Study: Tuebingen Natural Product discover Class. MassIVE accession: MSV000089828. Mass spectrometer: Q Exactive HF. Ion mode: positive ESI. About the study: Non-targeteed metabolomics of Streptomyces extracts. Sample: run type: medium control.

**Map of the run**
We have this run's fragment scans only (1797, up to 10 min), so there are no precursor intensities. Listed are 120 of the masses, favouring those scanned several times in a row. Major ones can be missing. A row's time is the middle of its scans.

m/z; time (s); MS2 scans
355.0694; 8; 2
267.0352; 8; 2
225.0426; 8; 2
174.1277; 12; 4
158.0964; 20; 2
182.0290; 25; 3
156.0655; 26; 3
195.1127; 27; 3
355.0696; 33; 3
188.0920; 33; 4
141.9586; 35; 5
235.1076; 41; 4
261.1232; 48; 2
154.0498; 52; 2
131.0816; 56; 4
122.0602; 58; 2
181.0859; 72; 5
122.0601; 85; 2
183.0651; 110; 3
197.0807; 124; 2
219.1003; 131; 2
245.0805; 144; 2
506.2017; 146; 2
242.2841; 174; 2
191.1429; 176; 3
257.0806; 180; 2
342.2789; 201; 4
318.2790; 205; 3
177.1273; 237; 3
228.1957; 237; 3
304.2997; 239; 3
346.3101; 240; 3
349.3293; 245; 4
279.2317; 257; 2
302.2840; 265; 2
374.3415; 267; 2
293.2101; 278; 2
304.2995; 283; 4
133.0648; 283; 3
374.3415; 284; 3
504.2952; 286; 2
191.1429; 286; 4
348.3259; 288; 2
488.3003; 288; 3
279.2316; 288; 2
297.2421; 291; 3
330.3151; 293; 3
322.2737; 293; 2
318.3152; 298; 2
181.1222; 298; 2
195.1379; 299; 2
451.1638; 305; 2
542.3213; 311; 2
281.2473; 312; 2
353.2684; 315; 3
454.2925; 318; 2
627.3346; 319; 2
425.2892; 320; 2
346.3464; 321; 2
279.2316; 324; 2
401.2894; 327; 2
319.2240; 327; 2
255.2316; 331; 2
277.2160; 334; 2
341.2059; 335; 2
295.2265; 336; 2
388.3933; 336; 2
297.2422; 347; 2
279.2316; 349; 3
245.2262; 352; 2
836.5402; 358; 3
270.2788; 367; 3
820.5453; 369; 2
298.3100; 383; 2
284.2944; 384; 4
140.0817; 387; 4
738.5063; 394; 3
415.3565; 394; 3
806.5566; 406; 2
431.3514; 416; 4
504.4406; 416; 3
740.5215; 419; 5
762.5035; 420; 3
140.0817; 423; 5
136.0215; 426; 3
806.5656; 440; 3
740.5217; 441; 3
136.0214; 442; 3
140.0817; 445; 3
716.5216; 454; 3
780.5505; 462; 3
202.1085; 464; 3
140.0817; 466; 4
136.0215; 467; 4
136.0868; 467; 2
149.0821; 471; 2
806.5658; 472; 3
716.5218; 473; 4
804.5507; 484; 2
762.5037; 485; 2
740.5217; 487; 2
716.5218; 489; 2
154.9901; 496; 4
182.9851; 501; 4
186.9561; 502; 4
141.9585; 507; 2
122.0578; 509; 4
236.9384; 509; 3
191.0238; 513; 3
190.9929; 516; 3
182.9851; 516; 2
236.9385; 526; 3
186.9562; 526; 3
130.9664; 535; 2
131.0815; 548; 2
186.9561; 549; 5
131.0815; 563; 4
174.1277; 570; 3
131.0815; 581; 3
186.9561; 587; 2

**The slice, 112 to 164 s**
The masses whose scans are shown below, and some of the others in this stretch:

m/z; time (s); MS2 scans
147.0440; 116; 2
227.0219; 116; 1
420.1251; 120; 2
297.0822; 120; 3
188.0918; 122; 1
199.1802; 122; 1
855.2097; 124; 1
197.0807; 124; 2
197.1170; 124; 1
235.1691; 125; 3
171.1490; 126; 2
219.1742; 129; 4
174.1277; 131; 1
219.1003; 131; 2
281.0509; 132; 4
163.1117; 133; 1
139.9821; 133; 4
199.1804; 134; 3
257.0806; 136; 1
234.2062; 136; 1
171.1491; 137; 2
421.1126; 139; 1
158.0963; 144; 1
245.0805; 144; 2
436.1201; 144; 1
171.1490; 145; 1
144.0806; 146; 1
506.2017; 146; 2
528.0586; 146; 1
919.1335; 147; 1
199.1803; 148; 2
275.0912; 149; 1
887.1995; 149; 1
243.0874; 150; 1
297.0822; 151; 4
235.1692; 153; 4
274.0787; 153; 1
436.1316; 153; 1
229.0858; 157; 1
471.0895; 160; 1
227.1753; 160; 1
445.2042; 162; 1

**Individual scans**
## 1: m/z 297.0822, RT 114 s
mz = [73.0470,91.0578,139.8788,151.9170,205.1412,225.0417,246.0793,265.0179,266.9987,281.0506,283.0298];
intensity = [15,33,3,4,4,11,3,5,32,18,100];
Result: Likely iron adduct ion: FeC10H25O4S+.

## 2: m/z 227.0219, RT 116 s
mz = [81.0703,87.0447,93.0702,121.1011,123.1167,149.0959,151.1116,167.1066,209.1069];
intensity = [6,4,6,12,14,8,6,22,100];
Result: No confident formula. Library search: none.

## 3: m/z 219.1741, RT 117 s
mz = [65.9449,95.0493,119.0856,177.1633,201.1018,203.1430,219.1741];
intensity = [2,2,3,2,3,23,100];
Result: Composition C15H23O+; not identified further.
Annotated peaks:
219.1741 C15H23O+ precursor
203.1430 C14H19O+ (loss of CH4)
177.1633 C13H21+ (loss of C2H2O)
119.0856 C9H11+
95.0493 C6H7O+

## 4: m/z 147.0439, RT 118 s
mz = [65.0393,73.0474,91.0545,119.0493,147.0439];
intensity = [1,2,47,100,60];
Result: Composition C9H7O2+; not identified further.
Annotated peaks:
147.0439 C9H7O2+ precursor
119.0493 C8H7O+ (loss of CO)
91.0545 C7H7+ (loss of C2O2)

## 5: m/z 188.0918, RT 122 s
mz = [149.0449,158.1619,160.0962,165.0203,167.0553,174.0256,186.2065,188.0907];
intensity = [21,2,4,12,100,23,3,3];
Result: Likely siloxane background ion.

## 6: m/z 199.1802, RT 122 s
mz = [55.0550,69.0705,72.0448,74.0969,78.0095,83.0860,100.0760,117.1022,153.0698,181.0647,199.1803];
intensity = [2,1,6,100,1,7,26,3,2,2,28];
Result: Ion C11H23N2O+, likely [M+H]+ of C11H22N2O; structure open. Likely class: Organic carbonic acids and derivatives.
Annotated peaks:
199.1803 C11H23N2O+ precursor
100.0760 C5H10NO+ (loss of C6H13N)
83.0860 C6H11+
74.0969 C4H12N+
72.0448 C3H6NO+
Candidates for C11H22N2O [M+H]+, with the chance of each:
3-cyclohexyl-1,1-diethylurea, CCN(CC)C(=O)NC1CCCCC1 0.20
other 0.80

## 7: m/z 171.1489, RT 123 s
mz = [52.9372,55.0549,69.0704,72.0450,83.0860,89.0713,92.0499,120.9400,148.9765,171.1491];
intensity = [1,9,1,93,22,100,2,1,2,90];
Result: Ion C9H19N2O+, likely [M+H]+ of C9H18N2O; structure open.
Annotated peaks:
171.1491 C9H19N2O+ precursor
89.0713 C3H9N2O+ (loss of C6H10)
83.0860 C6H11+ (loss of C3H8N2O)
72.0450 C3H6NO+ (loss of C6H13N)
55.0549 C4H7+
Candidates for C9H18N2O [M+H]+, with the chance of each:
3-Cyclohexyl-1,1-dimethylurea, CN(C)C(=O)NC1CCCCC1 0.28
other 0.72

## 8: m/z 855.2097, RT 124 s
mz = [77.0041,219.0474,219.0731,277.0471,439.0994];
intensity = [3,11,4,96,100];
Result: Composition C42H40NaO18+; not identified further. Likely class: Anthracenes.
Annotated peaks:
277.0471 C15H10NaO4+
219.0474 C6H12NaO7+

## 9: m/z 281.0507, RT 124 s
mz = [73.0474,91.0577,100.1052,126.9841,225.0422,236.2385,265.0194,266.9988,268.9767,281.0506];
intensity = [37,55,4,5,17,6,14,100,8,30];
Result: Likely siloxane background ion.

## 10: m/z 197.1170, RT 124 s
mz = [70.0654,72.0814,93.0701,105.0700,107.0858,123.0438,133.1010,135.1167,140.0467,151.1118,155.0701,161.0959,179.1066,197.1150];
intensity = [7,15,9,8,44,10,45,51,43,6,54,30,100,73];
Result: Losses from the precursor: H2O to 179.1066, 2 H2O to 161.0959, C3H6 to 155.0701, CH2O2 + H2O to 133.1010. Low-mass fragments fit 155.0701 C8H11O3+, 151.1118 C10H15O+, 135.1167 C10H15+, 133.1010 C10H13+, 107.0858 C8H11+, 105.0700 C8H9+, 93.0701 C7H9+, 72.0814 C4H10N+. No confident formula. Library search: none.

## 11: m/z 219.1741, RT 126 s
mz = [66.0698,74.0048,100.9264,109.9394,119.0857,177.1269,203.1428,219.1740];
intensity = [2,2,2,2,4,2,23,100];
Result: Composition C15H23O+; not identified further.
Annotated peaks:
219.1740 C15H23O+ precursor
203.1428 C14H19O+ (loss of CH4)
177.1269 C12H17O+ (loss of C3H6)
119.0857 C9H11+

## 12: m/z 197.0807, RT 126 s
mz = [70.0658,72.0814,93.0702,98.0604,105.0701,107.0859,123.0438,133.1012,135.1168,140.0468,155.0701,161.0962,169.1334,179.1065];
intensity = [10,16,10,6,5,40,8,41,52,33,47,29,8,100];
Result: Composition C10H13O4+; not identified further. This scan alone may not settle the call.

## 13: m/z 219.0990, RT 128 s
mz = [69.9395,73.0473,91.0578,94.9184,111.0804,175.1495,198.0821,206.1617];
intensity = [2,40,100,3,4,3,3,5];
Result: Composition C11H16NaO3+; not identified further. Another ion of the same compound would help confirm this. Some main peaks are unassigned, so the spectrum may be mixed.

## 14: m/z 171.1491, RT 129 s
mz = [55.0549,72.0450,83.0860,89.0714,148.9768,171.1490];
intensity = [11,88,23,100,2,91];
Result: Ion C9H19N2O+, likely [M+H]+ of C9H18N2O; structure open.
Annotated peaks:
171.1490 C9H19N2O+ precursor
89.0714 C3H9N2O+ (loss of C6H10)
83.0860 C6H11+ (loss of C3H8N2O)
72.0450 C3H6NO+ (loss of C6H13N)
55.0549 C4H7+
Candidates for C9H18N2O [M+H]+, with the chance of each:
3-Cyclohexyl-1,1-dimethylurea, CN(C)C(=O)NC1CCCCC1 0.28
other 0.72

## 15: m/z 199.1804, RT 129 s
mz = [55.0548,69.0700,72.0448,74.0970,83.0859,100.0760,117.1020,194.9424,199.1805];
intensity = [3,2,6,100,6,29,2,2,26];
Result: Ion C11H23N2O+, likely [M+H]+ of C11H22N2O; structure open. Likely class: Organic carbonic acids and derivatives.
Annotated peaks:
199.1805 C11H23N2O+ precursor
100.0760 C5H10NO+ (loss of C6H13N)
83.0859 C6H11+
74.0970 C4H12N+
72.0448 C3H6NO+
Candidates for C11H22N2O [M+H]+, with the chance of each:
3-cyclohexyl-1,1-diethylurea, CCN(CC)C(=O)NC1CCCCC1 0.20
other 0.80

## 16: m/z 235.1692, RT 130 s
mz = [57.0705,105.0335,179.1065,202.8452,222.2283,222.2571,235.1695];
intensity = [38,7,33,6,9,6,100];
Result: Ion C15H23O2+, likely [M+H]+ of C15H22O2; structure open.
Annotated peaks:
235.1695 C15H23O2+ precursor
179.1065 C11H15O2+ (loss of C4H8)
105.0335 C7H5O+
57.0705 C4H9+
Candidates for C15H22O2 [M+H]+, with the chance of each:
3,5-Ditert-butyl-4-hydroxybenzaldehyde, CC(C)(C)c1cc(C=O)cc(C(C)(C)C)c1O 0.46
3,5-Di-tert-butylsalicylaldehyde, CC(C)(C)c1cc(C=O)c(O)c(C(C)(C)C)c1 0.04
other 0.50

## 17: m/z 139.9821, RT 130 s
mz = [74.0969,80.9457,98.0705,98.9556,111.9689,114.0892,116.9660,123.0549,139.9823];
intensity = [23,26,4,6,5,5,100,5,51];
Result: Likely inorganic or metal-containing ion.

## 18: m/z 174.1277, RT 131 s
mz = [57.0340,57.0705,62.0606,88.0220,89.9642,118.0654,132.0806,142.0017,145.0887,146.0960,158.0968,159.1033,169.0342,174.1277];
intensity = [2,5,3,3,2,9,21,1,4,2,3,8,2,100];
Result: Likely 2,2,4-Trimethyl-1,2-dihydroquinoline, CC1=CC(C)(C)Nc2ccccc21 or a close isomer (C12H15N, [M+H]+). Likely class: Quinolines and derivatives.
Annotated peaks:
174.1277 C12H16N+ precursor
158.0968 C11H12N+ (loss of CH4)
146.0960 C10H12N+ (loss of C2H4)
145.0887 C10H11N+•
132.0806 C9H10N+ (loss of C3H6)
118.0654 C8H8N+ (loss of C4H8)
57.0705 C4H9+
Candidates for C12H15N [M+H]+, with the chance of each:
2,2,4-Trimethyl-1,2-dihydroquinoline, CC1=CC(C)(C)Nc2ccccc21 0.44
other 0.56

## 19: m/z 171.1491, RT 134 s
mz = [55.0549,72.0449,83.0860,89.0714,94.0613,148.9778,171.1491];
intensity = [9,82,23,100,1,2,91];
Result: Ion C9H19N2O+, likely [M+H]+ of C9H18N2O; structure open.
Annotated peaks:
171.1491 C9H19N2O+ precursor
89.0714 C3H9N2O+ (loss of C6H10)
83.0860 C6H11+ (loss of C3H8N2O)
72.0449 C3H6NO+ (loss of C6H13N)
55.0549 C4H7+
Candidates for C9H18N2O [M+H]+, with the chance of each:
3-Cyclohexyl-1,1-dimethylurea, CN(C)C(=O)NC1CCCCC1 0.28
other 0.72

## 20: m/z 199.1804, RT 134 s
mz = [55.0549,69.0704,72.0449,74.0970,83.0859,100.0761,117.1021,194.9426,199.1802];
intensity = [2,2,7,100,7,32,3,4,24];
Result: Ion C11H23N2O+, likely [M+H]+ of C11H22N2O; structure open. Likely class: Organic carbonic acids and derivatives.
Annotated peaks:
199.1802 C11H23N2O+ precursor
100.0761 C5H10NO+ (loss of C6H13N)
83.0859 C6H11+
74.0970 C4H12N+
72.0449 C3H6NO+
Candidates for C11H22N2O [M+H]+, with the chance of each:
3-cyclohexyl-1,1-diethylurea, CCN(CC)C(=O)NC1CCCCC1 0.20
other 0.80

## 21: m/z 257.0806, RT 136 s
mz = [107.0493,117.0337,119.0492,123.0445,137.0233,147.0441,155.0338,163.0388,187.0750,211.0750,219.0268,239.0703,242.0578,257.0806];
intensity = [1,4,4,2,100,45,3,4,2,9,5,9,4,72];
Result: Neutral formula C15H12O4 ([M+H]+); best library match isoliquiritigenin, SMILES O=C(C=Cc1ccc(O)cc1)c1ccc(O)cc1O. Ambiguous: Liquiritigenin (O=C1CC(c2ccc(O)cc2)Oc2cc(O)ccc21) fits too. Compound class: Linear 1,3-diarylpropanoids.
Annotated peaks:
257.0806 C15H13O4+ precursor
239.0703 C15H11O3+ (loss of H2O)
211.0750 C14H11O2+ (loss of CH2O2)
163.0388 C9H7O3+ (loss of C6H6O)
155.0338 C7H7O4+
147.0441 C9H7O2+
137.0233 C7H5O3+
123.0445 C7H7O2+
119.0492 C8H7O+
117.0337 C8H5O+

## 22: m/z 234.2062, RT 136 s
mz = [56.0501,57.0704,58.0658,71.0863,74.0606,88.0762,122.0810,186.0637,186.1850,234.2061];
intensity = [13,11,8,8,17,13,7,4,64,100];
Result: Tentatively N,N-bis(2-hydroxyethyl)octan-1-amine oxide, CCCCCCCC[N+]([O-])(CCO)CCO (C12H27NO3, [M+H]+). Likely class: Organonitrogen compounds.
Annotated peaks:
234.2061 C12H28NO3+ precursor
186.1850 C11H24NO+ (loss of CH4O2)
122.0810 C4H12NO3+
88.0762 C4H10NO+
74.0606 C3H8NO+
71.0863 C5H11+
58.0658 C3H8N+
57.0704 C4H9+
56.0501 C3H6N+
Candidates for C12H27NO3 [M+H]+, with the chance of each:
N,N-bis(2-hydroxyethyl)octan-1-amine oxide, CCCCCCCC[N+]([O-])(CCO)CCO 0.53
CCCCC(CC)C[N+]([O-])(CCO)CCO (in silico) 0.03
other 0.44

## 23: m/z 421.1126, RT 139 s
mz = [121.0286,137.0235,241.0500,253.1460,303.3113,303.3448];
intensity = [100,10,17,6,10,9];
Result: Tentative composition C20H21O10+.
Annotated peaks:
241.0500 C14H9O4+
137.0235 C7H5O3+
121.0286 C7H5O2+

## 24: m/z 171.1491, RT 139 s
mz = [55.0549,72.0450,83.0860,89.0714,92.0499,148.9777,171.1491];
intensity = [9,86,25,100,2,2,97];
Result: Ion C9H19N2O+, likely [M+H]+ of C9H18N2O; structure open.
Annotated peaks:
171.1491 C9H19N2O+ precursor
89.0714 C3H9N2O+ (loss of C6H10)
83.0860 C6H11+ (loss of C3H8N2O)
72.0450 C3H6NO+ (loss of C6H13N)
55.0549 C4H7+
Candidates for C9H18N2O [M+H]+, with the chance of each:
3-Cyclohexyl-1,1-dimethylurea, CN(C)C(=O)NC1CCCCC1 0.28
other 0.72

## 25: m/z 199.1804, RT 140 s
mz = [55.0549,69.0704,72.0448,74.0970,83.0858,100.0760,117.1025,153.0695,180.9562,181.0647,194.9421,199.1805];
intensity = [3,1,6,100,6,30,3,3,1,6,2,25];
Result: Ion C11H23N2O+, likely [M+H]+ of C11H22N2O; structure open. Likely class: Organic carbonic acids and derivatives.
Annotated peaks:
199.1805 C11H23N2O+ precursor
100.0760 C5H10NO+ (loss of C6H13N)
83.0858 C6H11+
74.0970 C4H12N+
72.0448 C3H6NO+
Candidates for C11H22N2O [M+H]+, with the chance of each:
3-cyclohexyl-1,1-diethylurea, CCN(CC)C(=O)NC1CCCCC1 0.20
other 0.80

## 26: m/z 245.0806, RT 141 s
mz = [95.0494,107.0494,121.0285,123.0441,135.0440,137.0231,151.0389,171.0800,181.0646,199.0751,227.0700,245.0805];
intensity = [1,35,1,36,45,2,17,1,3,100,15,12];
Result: Composition C14H13O4+; not identified further.
Annotated peaks:
245.0805 C14H13O4+ precursor
227.0700 C14H11O3+ (loss of H2O)
199.0751 C13H11O2+ (loss of CH2O2)
151.0389 C8H7O3+ (loss of C6H6O)
135.0440 C8H7O2+
123.0441 C7H7O2+
107.0494 C7H7O+

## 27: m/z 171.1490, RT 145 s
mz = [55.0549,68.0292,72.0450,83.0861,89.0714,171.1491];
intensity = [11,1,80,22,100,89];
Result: Ion C9H19N2O+, likely [M+H]+ of C9H18N2O; structure open.
Annotated peaks:
171.1491 C9H19N2O+ precursor
89.0714 C3H9N2O+ (loss of C6H10)
83.0861 C6H11+ (loss of C3H8N2O)
72.0450 C3H6NO+ (loss of C6H13N)
55.0549 C4H7+
Candidates for C9H18N2O [M+H]+, with the chance of each:
3-Cyclohexyl-1,1-dimethylurea, CN(C)C(=O)NC1CCCCC1 0.28
other 0.72

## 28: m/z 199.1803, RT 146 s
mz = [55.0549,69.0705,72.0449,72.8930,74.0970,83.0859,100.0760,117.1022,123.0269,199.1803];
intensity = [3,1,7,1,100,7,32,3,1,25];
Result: Ion C11H23N2O+, likely [M+H]+ of C11H22N2O; structure open. Likely class: Organic carbonic acids and derivatives.
Annotated peaks:
199.1803 C11H23N2O+ precursor
100.0760 C5H10NO+ (loss of C6H13N)
83.0859 C6H11+
74.0970 C4H12N+
72.0449 C3H6NO+
Candidates for C11H22N2O [M+H]+, with the chance of each:
3-cyclohexyl-1,1-diethylurea, CCN(CC)C(=O)NC1CCCCC1 0.20
other 0.80

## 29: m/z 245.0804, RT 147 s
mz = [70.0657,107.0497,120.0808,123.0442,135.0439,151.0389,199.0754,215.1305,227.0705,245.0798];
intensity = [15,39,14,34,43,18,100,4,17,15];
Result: Formula only (level 4): C14H12O4, [M+H]+.
Annotated peaks:
245.0798 C14H13O4+ precursor
227.0705 C14H11O3+ (loss of H2O)
199.0754 C13H11O2+ (loss of CH2O2)
151.0389 C8H7O3+ (loss of C6H6O)
135.0439 C8H7O2+
123.0442 C7H7O2+
107.0497 C7H7O+

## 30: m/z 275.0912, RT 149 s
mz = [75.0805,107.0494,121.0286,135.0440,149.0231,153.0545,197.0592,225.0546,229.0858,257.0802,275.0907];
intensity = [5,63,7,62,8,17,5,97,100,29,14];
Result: Ion C15H15O5+, likely [M+H]+ of C15H14O5; structure open. Likely class: Stilbenes.
Annotated peaks:
275.0907 C15H15O5+ precursor
229.0858 C14H13O3+ (loss of CH2O2)
225.0546 C14H9O3+
197.0592 C13H9O2+ (loss of C2H6O3)
153.0545 C8H9O3+
149.0231 C8H5O3+
135.0440 C8H7O2+
121.0286 C7H5O2+
107.0494 C7H7O+

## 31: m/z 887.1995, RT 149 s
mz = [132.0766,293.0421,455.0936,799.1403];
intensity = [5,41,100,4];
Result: Tentative composition C42H40NaO20+.
Annotated peaks:
293.0421 C15H10NaO5+

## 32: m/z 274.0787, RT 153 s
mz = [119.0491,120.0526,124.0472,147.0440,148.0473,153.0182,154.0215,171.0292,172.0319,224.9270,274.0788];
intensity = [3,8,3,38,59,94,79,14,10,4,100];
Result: Low-mass fragments fit 153.0182 C7H5O4+. No confident formula. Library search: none.

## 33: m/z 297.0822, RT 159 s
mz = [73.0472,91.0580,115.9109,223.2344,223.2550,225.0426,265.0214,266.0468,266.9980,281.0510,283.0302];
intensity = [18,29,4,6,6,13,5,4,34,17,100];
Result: Likely iron adduct ion: FeC10H25O4S+.

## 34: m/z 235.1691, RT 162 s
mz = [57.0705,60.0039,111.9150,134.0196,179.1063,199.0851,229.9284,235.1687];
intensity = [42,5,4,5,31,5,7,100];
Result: Ion C15H23O2+, likely [M+H]+ of C15H22O2; structure open.
Annotated peaks:
235.1687 C15H23O2+ precursor
179.1063 C11H15O2+ (loss of C4H8)
57.0705 C4H9+
Candidates for C15H22O2 [M+H]+, with the chance of each:
3,5-Ditert-butyl-4-hydroxybenzaldehyde, CC(C)(C)c1cc(C=O)cc(C(C)(C)C)c1O 0.46
3,5-Di-tert-butylsalicylaldehyde, CC(C)(C)c1cc(C=O)c(O)c(C(C)(C)C)c1 0.05
other 0.49

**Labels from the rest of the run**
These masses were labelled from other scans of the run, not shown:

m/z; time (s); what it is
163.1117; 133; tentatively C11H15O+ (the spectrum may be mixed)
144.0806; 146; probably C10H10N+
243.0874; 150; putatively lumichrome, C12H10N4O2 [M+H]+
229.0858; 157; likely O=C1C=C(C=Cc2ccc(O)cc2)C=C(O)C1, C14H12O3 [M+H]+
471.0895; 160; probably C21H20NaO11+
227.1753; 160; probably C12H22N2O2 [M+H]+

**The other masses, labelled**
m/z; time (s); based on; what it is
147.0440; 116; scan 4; C9H7O2+
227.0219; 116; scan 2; unassigned
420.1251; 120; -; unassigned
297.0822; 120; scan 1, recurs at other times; probably an iron adduct ion (perhaps background, or a peak's tail)
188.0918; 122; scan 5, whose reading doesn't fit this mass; unassigned
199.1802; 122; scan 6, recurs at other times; probably C11H22N2O [M+H]+ (perhaps background, or a peak's tail)
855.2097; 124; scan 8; C42H40NaO18+
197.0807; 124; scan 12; probably C10H13O4+
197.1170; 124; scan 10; unassigned
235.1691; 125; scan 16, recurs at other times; probably C15H22O2 [M+H]+ (perhaps background, or a peak's tail)
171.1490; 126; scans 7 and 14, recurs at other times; probably C9H18N2O [M+H]+ (perhaps background, or a peak's tail)
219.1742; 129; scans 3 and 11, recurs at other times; C15H23O+ (perhaps background, or a peak's tail)
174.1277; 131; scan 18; likely 2,2,4-Trimethyl-1,2-dihydroquinoline or an isomer, C12H15N [M+H]+, usually a lab contaminant
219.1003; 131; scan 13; probably C11H16NaO3+ (the spectrum may be mixed)
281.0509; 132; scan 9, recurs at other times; probably a siloxane background ion (perhaps background, or a peak's tail)
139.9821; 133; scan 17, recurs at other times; probably an inorganic or metal-containing ion (perhaps background, or a peak's tail)
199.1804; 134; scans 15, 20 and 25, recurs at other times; probably C11H22N2O [M+H]+ (perhaps background, or a peak's tail)
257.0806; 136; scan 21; putatively isoliquiritigenin or an isomer, C15H12O4 [M+H]+
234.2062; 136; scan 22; tentatively N,N-bis(2-hydroxyethyl)octan-1-amine oxide, C12H27NO3 [M+H]+, usually a lab contaminant
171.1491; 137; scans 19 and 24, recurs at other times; probably C9H18N2O [M+H]+ (perhaps background, or a peak's tail)
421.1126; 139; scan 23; tentatively C20H21O10+
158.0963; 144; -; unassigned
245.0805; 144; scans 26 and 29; probably C14H12O4 [M+H]+
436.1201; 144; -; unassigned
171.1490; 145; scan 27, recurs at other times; probably C9H18N2O [M+H]+ (perhaps background, or a peak's tail)
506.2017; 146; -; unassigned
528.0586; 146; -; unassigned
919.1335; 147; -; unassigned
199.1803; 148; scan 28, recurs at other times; probably C11H22N2O [M+H]+ (perhaps background, or a peak's tail)
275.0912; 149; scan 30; probably C15H14O5 [M+H]+
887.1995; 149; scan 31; tentatively C42H40NaO20+
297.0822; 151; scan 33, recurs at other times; probably an iron adduct ion (perhaps background, or a peak's tail)
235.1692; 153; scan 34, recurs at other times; probably C15H22O2 [M+H]+ (perhaps background, or a peak's tail)
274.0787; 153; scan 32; unassigned
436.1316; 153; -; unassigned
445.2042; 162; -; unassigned